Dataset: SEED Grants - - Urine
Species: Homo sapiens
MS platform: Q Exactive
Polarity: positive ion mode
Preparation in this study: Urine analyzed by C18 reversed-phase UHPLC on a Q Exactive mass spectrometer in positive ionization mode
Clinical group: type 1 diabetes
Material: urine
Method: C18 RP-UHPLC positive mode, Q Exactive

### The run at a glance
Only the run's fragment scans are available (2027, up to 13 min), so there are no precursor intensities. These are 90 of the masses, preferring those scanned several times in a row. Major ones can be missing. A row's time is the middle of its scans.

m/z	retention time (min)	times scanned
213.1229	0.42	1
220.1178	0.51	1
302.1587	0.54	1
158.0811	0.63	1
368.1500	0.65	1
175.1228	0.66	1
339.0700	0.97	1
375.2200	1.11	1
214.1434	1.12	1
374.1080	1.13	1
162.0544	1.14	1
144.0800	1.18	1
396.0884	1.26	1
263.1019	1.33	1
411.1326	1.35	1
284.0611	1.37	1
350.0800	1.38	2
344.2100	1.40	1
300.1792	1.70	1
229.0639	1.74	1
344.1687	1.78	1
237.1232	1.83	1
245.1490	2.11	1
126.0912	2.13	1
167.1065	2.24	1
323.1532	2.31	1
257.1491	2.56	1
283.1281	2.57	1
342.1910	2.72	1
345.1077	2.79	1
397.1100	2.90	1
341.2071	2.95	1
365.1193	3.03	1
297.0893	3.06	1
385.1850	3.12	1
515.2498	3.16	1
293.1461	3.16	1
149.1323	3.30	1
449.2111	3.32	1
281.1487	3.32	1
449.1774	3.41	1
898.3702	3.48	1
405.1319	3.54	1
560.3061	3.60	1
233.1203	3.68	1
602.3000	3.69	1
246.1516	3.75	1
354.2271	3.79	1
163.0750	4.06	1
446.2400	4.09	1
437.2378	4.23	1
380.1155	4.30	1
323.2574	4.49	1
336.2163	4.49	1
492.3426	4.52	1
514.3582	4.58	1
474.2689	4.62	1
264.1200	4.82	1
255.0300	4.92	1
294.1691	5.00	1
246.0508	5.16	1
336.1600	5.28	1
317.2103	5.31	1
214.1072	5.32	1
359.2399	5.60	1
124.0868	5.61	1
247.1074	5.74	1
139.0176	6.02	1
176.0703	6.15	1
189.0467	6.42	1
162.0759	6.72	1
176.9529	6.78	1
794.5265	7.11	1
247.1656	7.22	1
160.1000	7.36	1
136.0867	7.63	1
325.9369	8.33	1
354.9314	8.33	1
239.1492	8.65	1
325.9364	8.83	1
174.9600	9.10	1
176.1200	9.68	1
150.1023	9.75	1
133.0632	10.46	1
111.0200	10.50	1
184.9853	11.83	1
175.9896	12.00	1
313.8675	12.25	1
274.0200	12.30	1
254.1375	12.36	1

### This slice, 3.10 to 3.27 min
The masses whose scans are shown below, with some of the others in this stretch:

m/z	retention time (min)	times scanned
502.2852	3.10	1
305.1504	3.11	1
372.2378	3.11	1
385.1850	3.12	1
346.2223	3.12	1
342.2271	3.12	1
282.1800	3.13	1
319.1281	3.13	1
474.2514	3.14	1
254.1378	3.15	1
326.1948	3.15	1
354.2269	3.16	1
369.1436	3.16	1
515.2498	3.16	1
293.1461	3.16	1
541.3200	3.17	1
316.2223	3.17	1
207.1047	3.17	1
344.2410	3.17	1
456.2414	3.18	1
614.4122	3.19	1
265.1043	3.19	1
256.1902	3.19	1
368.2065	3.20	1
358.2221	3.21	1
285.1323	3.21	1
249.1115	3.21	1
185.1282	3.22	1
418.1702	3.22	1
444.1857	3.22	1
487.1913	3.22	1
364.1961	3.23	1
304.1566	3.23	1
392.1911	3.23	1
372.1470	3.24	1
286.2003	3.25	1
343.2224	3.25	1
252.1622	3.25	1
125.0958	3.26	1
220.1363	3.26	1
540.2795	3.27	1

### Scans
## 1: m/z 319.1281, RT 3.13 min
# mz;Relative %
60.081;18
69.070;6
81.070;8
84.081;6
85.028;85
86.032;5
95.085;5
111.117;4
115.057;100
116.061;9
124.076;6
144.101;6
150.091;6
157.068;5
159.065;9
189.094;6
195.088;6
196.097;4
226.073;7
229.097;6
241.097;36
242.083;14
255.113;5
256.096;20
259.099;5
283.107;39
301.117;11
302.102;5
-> Ion formula C16H19N2O5+; adduct and structure open. A better scan would help confirm this.
Assigned peaks:
  60.081 C3H10N+
  69.070 C5H9+
  81.070 C6H9+
  84.081 C5H10N+
  85.028 C4H5O2+
  95.085 C7H11+
  111.117 C8H15+
  124.076 C7H10NO+
  144.101 C7H14NO2+
  150.091 C9H12NO+
  159.065 C7H11O4+
  196.097 C10H14NO3+
  229.097 C13H13N2O2+
  241.097 C14H13N2O2+
  255.113 C15H15N2O2+
  256.096 C15H14NO3+
  283.107 C16H15N2O3+
  301.117 C16H17N2O4+
  302.102 C16H16NO5+

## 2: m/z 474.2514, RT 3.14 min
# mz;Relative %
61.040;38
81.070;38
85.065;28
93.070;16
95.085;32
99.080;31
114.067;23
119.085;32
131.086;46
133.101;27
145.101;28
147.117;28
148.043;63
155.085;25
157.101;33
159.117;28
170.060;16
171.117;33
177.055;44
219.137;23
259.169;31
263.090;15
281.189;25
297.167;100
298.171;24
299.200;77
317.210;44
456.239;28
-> Likely formula C23H39NO7S ([M+H]+, ion C23H40NO7S+).
Assigned peaks:
  81.070 C6H9+
  85.065 C5H9O+
  93.070 C7H9+
  95.085 C7H11+
  99.080 C6H11O+
  119.085 C9H11+
  131.086 C10H11+
  133.101 C10H13+
  145.101 C11H13+
  147.117 C11H15+
  148.043 C5H10NO2S+
  155.085 C12H11+
  157.101 C12H13+
  159.117 C12H15+
  170.060 C11H8NO+
  171.117 C13H15+
  177.055 C10H9O3+
  219.137 C14H19O2+
  259.169 C17H23O2+
  281.189 C20H25O+
  297.167 C20H25S+
  299.200 C20H27O2+
  317.210 C20H29O3+
  456.239 C23H38NO6S+

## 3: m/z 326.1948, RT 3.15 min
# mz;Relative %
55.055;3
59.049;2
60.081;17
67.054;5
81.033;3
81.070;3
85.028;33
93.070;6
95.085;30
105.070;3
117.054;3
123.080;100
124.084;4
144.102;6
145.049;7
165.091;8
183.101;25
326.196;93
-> Tentatively the lipid CAR 10:3;O (C17H27NO5, [M+H]+).
Assigned peaks:
  60.081 C3H10N+
  67.054 C5H7+
  85.028 C4H5O2+
  93.070 C7H9+
  95.085 C7H11+
  123.080 C8H11O+
  144.102 C7H14NO2+
  145.049 C6H9O4+
  165.091 C10H13O2+
  183.101 C10H15O3+
  326.196 precursor

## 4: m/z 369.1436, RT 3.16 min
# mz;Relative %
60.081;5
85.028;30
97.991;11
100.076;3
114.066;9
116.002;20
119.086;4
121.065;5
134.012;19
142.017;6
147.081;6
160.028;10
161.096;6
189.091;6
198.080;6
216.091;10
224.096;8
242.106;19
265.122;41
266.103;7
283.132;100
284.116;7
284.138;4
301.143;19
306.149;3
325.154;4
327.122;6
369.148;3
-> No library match. Formula: undetermined. By mass alone: 85.028 C4H5O2+, 60.081 C3H10N+.

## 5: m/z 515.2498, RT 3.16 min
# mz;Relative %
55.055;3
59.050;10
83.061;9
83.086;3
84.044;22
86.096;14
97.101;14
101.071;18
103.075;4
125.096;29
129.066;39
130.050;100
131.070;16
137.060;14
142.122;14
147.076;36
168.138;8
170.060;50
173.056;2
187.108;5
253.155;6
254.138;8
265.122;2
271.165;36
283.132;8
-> Likely formula C26H34N4O7 ([M+H]+, ion C26H35N4O7+).
Assigned peaks:
  59.050 C3H7O+
  83.061 C4H7N2+
  84.044 C4H6NO+
  86.096 C5H12N+
  97.101 C7H13+
  101.071 C4H9N2O+
  125.096 C8H13O+
  129.066 C5H9N2O2+
  130.050 C5H8NO3+
  131.070 C6H11O3+
  137.060 C8H9O2+
  142.122 C8H16NO+
  147.076 C5H11N2O3+
  168.138 C10H18NO+
  170.060 C11H8NO+
  187.108 C8H15N2O3+
  253.155 C13H21N2O3+
  254.138 C13H20NO4+
  271.165 C13H23N2O4+
  283.132 C18H19O3+

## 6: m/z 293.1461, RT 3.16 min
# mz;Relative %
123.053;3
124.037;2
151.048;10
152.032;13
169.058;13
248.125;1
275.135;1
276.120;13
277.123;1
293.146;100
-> Tentatively the lipid FA 8:1 amide of glutamine (C13H22N2O4, [M+Na]+).
Assigned peaks:
  123.053 C4H8N2NaO+
  124.037 C4H7NNaO2+
  151.048 C5H8N2NaO2+
  152.032 C5H7NNaO3+
  169.058 C5H10N2NaO3+
  248.125 C12H19NNaO3+
  276.120 C13H19NNaO4+
  293.146 precursor

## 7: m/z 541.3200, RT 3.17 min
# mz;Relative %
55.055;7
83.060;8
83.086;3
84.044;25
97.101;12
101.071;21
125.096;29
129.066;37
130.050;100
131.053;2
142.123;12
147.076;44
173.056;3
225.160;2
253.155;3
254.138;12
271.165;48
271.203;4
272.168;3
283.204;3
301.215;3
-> Comes out with scan 6, and the two masses fit one molecule, C13H22N2O4, as [M+Na]+ there and [2M+H]+ here. The ion is then C26H45N4O8+.
Assigned peaks:
  55.055 C4H7+
  83.060 C4H7N2+
  84.044 C4H6NO+
  97.101 C7H13+
  101.071 C4H9N2O+
  125.096 C8H13O+
  129.066 C5H9N2O2+
  130.050 C5H8NO3+
  142.123 C8H16NO+
  147.076 C5H11N2O3+
  254.138 C13H20NO4+
  271.165 C13H23N2O4+

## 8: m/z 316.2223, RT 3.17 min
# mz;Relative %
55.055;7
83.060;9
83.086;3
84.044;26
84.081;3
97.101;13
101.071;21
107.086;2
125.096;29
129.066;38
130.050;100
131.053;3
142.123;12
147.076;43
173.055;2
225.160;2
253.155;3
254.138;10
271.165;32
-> Likely formula C15H26N2O4 ([M+NH4]+, ion C15H30N3O4+).
Assigned peaks:
  55.055 C4H7+
  83.060 C4H7N2+
  84.044 C4H6NO+
  97.101 C7H13+
  101.071 C4H9N2O+
  125.096 C8H13O+
  129.066 C5H9N2O2+
  130.050 C5H8NO3+
  142.123 C8H16NO+
  147.076 C5H11N2O3+
  271.165 C13H23N2O4+

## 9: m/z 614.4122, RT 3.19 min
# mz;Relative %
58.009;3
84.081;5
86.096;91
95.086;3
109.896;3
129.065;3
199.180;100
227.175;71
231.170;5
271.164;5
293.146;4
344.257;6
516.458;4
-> Likely formula C30H55N5O8 ([M+H]+, ion C30H56N5O8+).
Assigned peaks:
  84.081 C5H10N+
  86.096 C5H12N+
  199.180 C11H23N2O+
  227.175 C12H23N2O2+
  231.170 C11H23N2O3+
  271.164 C13H23N2O4+
  344.257 C22H34NO2+

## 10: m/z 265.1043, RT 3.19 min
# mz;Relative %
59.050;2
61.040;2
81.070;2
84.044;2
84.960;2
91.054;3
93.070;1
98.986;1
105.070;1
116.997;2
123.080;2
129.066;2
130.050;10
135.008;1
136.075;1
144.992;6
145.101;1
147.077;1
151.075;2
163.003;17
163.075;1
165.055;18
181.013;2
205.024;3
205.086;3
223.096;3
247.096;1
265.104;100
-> Tentative composition C12H18NaO5+. A better scan would help confirm this.

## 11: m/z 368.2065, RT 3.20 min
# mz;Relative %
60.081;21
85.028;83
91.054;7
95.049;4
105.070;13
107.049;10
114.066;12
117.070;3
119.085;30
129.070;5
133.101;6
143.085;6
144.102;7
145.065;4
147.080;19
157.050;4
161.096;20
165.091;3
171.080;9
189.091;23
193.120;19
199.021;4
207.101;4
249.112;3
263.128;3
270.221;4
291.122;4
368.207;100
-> Tentatively the lipid CAR 12:4;O2 (C19H29NO6, [M+H]+).
Assigned peaks:
  60.081 C3H10N+
  85.028 C4H5O2+
  91.054 C7H7+
  95.049 C6H7O+
  105.070 C8H9+
  107.049 C7H7O+
  119.085 C9H11+
  129.070 C10H9+
  133.101 C10H13+
  143.085 C11H11+
  144.102 C7H14NO2+
  145.065 C10H9O+
  147.080 C10H11O+
  157.050 C7H9O4+
  161.096 C11H13O+
  165.091 C10H13O2+
  171.080 C12H11O+
  189.091 C12H13O2+
  207.101 C12H15O3+
  291.122 C16H19O5+
  368.207 precursor

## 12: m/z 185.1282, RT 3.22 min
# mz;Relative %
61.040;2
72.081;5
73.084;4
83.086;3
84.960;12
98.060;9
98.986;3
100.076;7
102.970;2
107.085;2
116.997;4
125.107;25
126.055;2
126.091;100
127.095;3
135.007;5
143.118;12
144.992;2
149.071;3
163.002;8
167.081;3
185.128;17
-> Likely formula C9H16N2O2 ([M+H]+, ion C9H17N2O2+).
Assigned peaks:
  72.081 C4H10N+
  98.060 C5H8NO+
  100.076 C5H10NO+
  125.107 C7H13N2+
  126.091 C7H12NO+
  143.118 C7H15N2O+
  185.128 precursor
Possible structures for C9H16N2O2 [M+H]+ (probability):
  N-[3-(2-oxopyrrolidin-1-yl)propyl]acetamide, CC(=O)NCCCN1CCCC1=O 0.26
  none of these 0.74

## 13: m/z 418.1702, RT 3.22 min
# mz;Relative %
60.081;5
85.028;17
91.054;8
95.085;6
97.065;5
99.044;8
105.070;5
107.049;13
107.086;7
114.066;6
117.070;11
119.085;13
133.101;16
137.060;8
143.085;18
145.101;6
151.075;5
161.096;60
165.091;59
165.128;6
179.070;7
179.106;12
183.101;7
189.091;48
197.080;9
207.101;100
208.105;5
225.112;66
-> Ion formula C18H28NO10+; adduct and structure open.
Assigned peaks:
  85.028 C4H5O2+
  91.054 C7H7+
  95.085 C7H11+
  97.065 C6H9O+
  99.044 C5H7O2+
  105.070 C8H9+
  107.049 C7H7O+
  107.086 C8H11+
  117.070 C9H9+
  119.085 C9H11+
  133.101 C10H13+
  137.060 C8H9O2+
  143.085 C11H11+
  145.101 C11H13+
  151.075 C9H11O2+
  161.096 C11H13O+
  165.091 C10H13O2+
  165.128 C11H17O+
  179.070 C10H11O3+
  179.106 C11H15O2+
  183.101 C10H15O3+
  189.091 C12H13O2+
  197.080 C10H13O4+
  207.101 C12H15O3+
  225.112 C12H17O4+

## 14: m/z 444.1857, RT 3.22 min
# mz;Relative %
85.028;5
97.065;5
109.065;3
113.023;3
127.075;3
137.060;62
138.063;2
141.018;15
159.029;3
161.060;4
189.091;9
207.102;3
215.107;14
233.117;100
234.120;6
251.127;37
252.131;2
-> Likely formula C20H26O10 ([M+NH4]+, ion C20H30NO10+).
Assigned peaks:
  85.028 C4H5O2+
  97.065 C6H9O+
  137.060 C8H9O2+
  141.018 C6H5O4+
  189.091 C12H13O2+
  215.107 C14H15O2+
  233.117 C14H17O3+
  251.127 C14H19O4+
Possible structures for C20H26O10 [M+NH4]+ (probability):
  delta-CEHC glucuronide, Cc1cc(OC2OC(C(=O)O)C(O)C(O)C2O)cc2c1OC(C)(CCC(=O)O)CC2 0.14
  none of these 0.86

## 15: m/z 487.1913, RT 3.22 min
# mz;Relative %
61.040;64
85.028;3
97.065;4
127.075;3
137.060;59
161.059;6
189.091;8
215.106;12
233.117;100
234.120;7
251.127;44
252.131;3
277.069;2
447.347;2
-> Tentative composition C21H31N2O11+. This ion alone may not settle the call.
Assigned peaks:
  97.065 C6H9O+
  137.060 C8H9O2+
  161.059 C10H9O2+
  189.091 C12H13O2+
  215.106 C14H15O2+
  233.117 C14H17O3+
  251.127 C14H19O4+

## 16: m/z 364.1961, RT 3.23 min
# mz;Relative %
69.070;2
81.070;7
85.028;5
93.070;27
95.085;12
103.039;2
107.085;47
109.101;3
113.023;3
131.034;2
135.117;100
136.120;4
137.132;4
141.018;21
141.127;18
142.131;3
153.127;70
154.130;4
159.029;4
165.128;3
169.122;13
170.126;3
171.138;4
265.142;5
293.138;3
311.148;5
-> Level 3: related to the [M+NH4]+ ion of 2-(hydroxymethyl)-6-(6-hydroxy-6-methyl-3-propan-2-ylcyclohex-3-en-1-yl)oxyoxane-3,4,5-triol, CC(C)C1=CCC(C)(O)C(OC2OC(CO)C(O)C(O)C2O)C1, with +O -H2 (+13.9793 Da). Likely C16H26O8, observed as [M+NH4]+. The formula is firmer than the structure.
Assigned peaks:
  69.070 C5H9+
  81.070 C6H9+
  85.028 C4H5O2+
  93.070 C7H9+
  95.085 C7H11+
  107.085 C8H11+
  109.101 C8H13+
  135.117 C10H15+
  141.018 C6H5O4+
  153.127 C10H17O+
  159.029 C6H7O5+
  171.138 C10H19O2+

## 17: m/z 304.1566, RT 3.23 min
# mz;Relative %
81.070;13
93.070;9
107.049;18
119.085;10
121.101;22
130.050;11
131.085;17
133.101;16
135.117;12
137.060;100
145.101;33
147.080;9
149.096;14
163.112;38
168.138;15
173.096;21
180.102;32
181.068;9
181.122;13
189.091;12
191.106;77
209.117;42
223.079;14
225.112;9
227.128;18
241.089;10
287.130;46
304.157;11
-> The ion is best explained as C14H26NO4S+.
Assigned peaks:
  81.070 C6H9+
  93.070 C7H9+
  107.049 C7H7O+
  119.085 C9H11+
  121.101 C9H13+
  131.085 C10H11+
  133.101 C10H13+
  135.117 C10H15+
  137.060 C8H9O2+
  145.101 C11H13+
  147.080 C10H11O+
  149.096 C10H13O+
  163.112 C11H15O+
  168.138 C10H18NO+
  173.096 C12H13O+
  180.102 C10H14NO2+
  181.122 C11H17O2+
  189.091 C12H13O2+
  191.106 C12H15O2+
  209.117 C12H17O3+
  223.079 C12H15O2S+
  225.112 C12H17O4+
  227.128 C12H19O4+
  241.089 C12H17O3S+
  287.130 C14H23O4S+
  304.157 precursor

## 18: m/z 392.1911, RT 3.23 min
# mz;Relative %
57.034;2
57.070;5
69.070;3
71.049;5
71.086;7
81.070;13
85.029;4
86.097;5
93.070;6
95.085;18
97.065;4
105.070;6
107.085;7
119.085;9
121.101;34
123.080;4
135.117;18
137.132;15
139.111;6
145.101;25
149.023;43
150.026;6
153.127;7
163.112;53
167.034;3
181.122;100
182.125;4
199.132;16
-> Likely formula C17H26O9 ([M+NH4]+, ion C17H30NO9+).
Assigned peaks:
  57.070 C4H9+
  71.049 C4H7O+
  71.086 C5H11+
  81.070 C6H9+
  93.070 C7H9+
  95.085 C7H11+
  105.070 C8H9+
  107.085 C8H11+
  119.085 C9H11+
  121.101 C9H13+
  135.117 C10H15+
  137.132 C10H17+
  139.111 C9H15O+
  145.101 C11H13+
  149.023 C8H5O3+
  153.127 C10H17O+
  163.112 C11H15O+
  181.122 C11H17O2+
  199.132 C11H19O3+

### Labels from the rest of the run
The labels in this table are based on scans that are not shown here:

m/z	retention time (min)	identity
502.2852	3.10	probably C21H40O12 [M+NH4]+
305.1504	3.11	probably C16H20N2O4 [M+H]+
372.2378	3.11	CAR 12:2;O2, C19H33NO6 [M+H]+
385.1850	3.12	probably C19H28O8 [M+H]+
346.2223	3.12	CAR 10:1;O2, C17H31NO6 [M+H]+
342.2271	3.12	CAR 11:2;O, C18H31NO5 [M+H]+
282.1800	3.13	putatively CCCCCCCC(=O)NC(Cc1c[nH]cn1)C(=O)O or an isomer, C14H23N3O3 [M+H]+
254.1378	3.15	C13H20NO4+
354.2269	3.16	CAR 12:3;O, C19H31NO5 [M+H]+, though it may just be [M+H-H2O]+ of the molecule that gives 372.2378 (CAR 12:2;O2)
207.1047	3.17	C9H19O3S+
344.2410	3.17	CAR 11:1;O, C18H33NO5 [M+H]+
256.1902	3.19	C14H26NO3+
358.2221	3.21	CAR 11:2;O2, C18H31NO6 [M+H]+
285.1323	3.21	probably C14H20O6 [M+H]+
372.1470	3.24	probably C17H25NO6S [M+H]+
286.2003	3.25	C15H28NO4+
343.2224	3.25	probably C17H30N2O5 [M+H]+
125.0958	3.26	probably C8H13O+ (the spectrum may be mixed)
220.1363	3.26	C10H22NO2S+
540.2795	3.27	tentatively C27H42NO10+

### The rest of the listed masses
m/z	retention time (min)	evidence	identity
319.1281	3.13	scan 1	probably C16H19N2O5+
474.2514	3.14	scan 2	probably C23H39NO7S [M+H]+
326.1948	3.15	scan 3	tentatively CAR 10:3;O, C17H27NO5 [M+H]+
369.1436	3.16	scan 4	not assigned
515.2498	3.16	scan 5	probably C26H34N4O7 [M+H]+
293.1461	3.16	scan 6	tentatively FA 8:1 amide of glutamine, C13H22N2O4 [M+Na]+
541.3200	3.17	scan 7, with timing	probably [2M+H]+ of the molecule that gives 293.1461 (tentatively FA 8:1 amide of glutamine)
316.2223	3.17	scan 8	probably C15H26N2O4 [M+NH4]+
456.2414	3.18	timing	probably [M+H-H2O]+ of the molecule that gives 474.2514 (C23H39NO7S)
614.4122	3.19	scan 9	probably C30H55N5O8 [M+H]+
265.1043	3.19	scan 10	tentatively C12H18NaO5+
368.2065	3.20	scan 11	tentatively CAR 12:4;O2, C19H29NO6 [M+H]+
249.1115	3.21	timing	probably [M+H-2H2O]+ of the molecule that gives 285.1323 (C14H20O6)
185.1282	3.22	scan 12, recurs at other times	probably C9H16N2O2 [M+H]+ (perhaps background, or a peak's tail)
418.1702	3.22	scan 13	C18H28NO10+
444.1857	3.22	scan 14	probably C20H26O10 [M+NH4]+
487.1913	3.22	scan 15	tentatively C21H31N2O11+
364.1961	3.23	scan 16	probably C16H26O8 [M+NH4]+
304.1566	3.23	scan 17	C14H26NO4S+
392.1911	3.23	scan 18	probably C17H26O9 [M+NH4]+
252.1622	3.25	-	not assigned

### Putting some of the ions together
- At 3.14 min, 2 masses probably come from one molecule, C23H39NO7S: 474.2514 [M+H]+ and 456.2414 [M+H-H2O]+.
- At 3.16 min, 2 masses probably come from one molecule, tentatively FA 8:1 amide of glutamine (C13H22N2O4): 293.1461 [M+Na]+ and 541.3200 [2M+H]+.
- At 3.21 min, 2 masses probably come from one molecule, C14H20O6: 285.1323 [M+H]+ and 249.1115 [M+H-2H2O]+.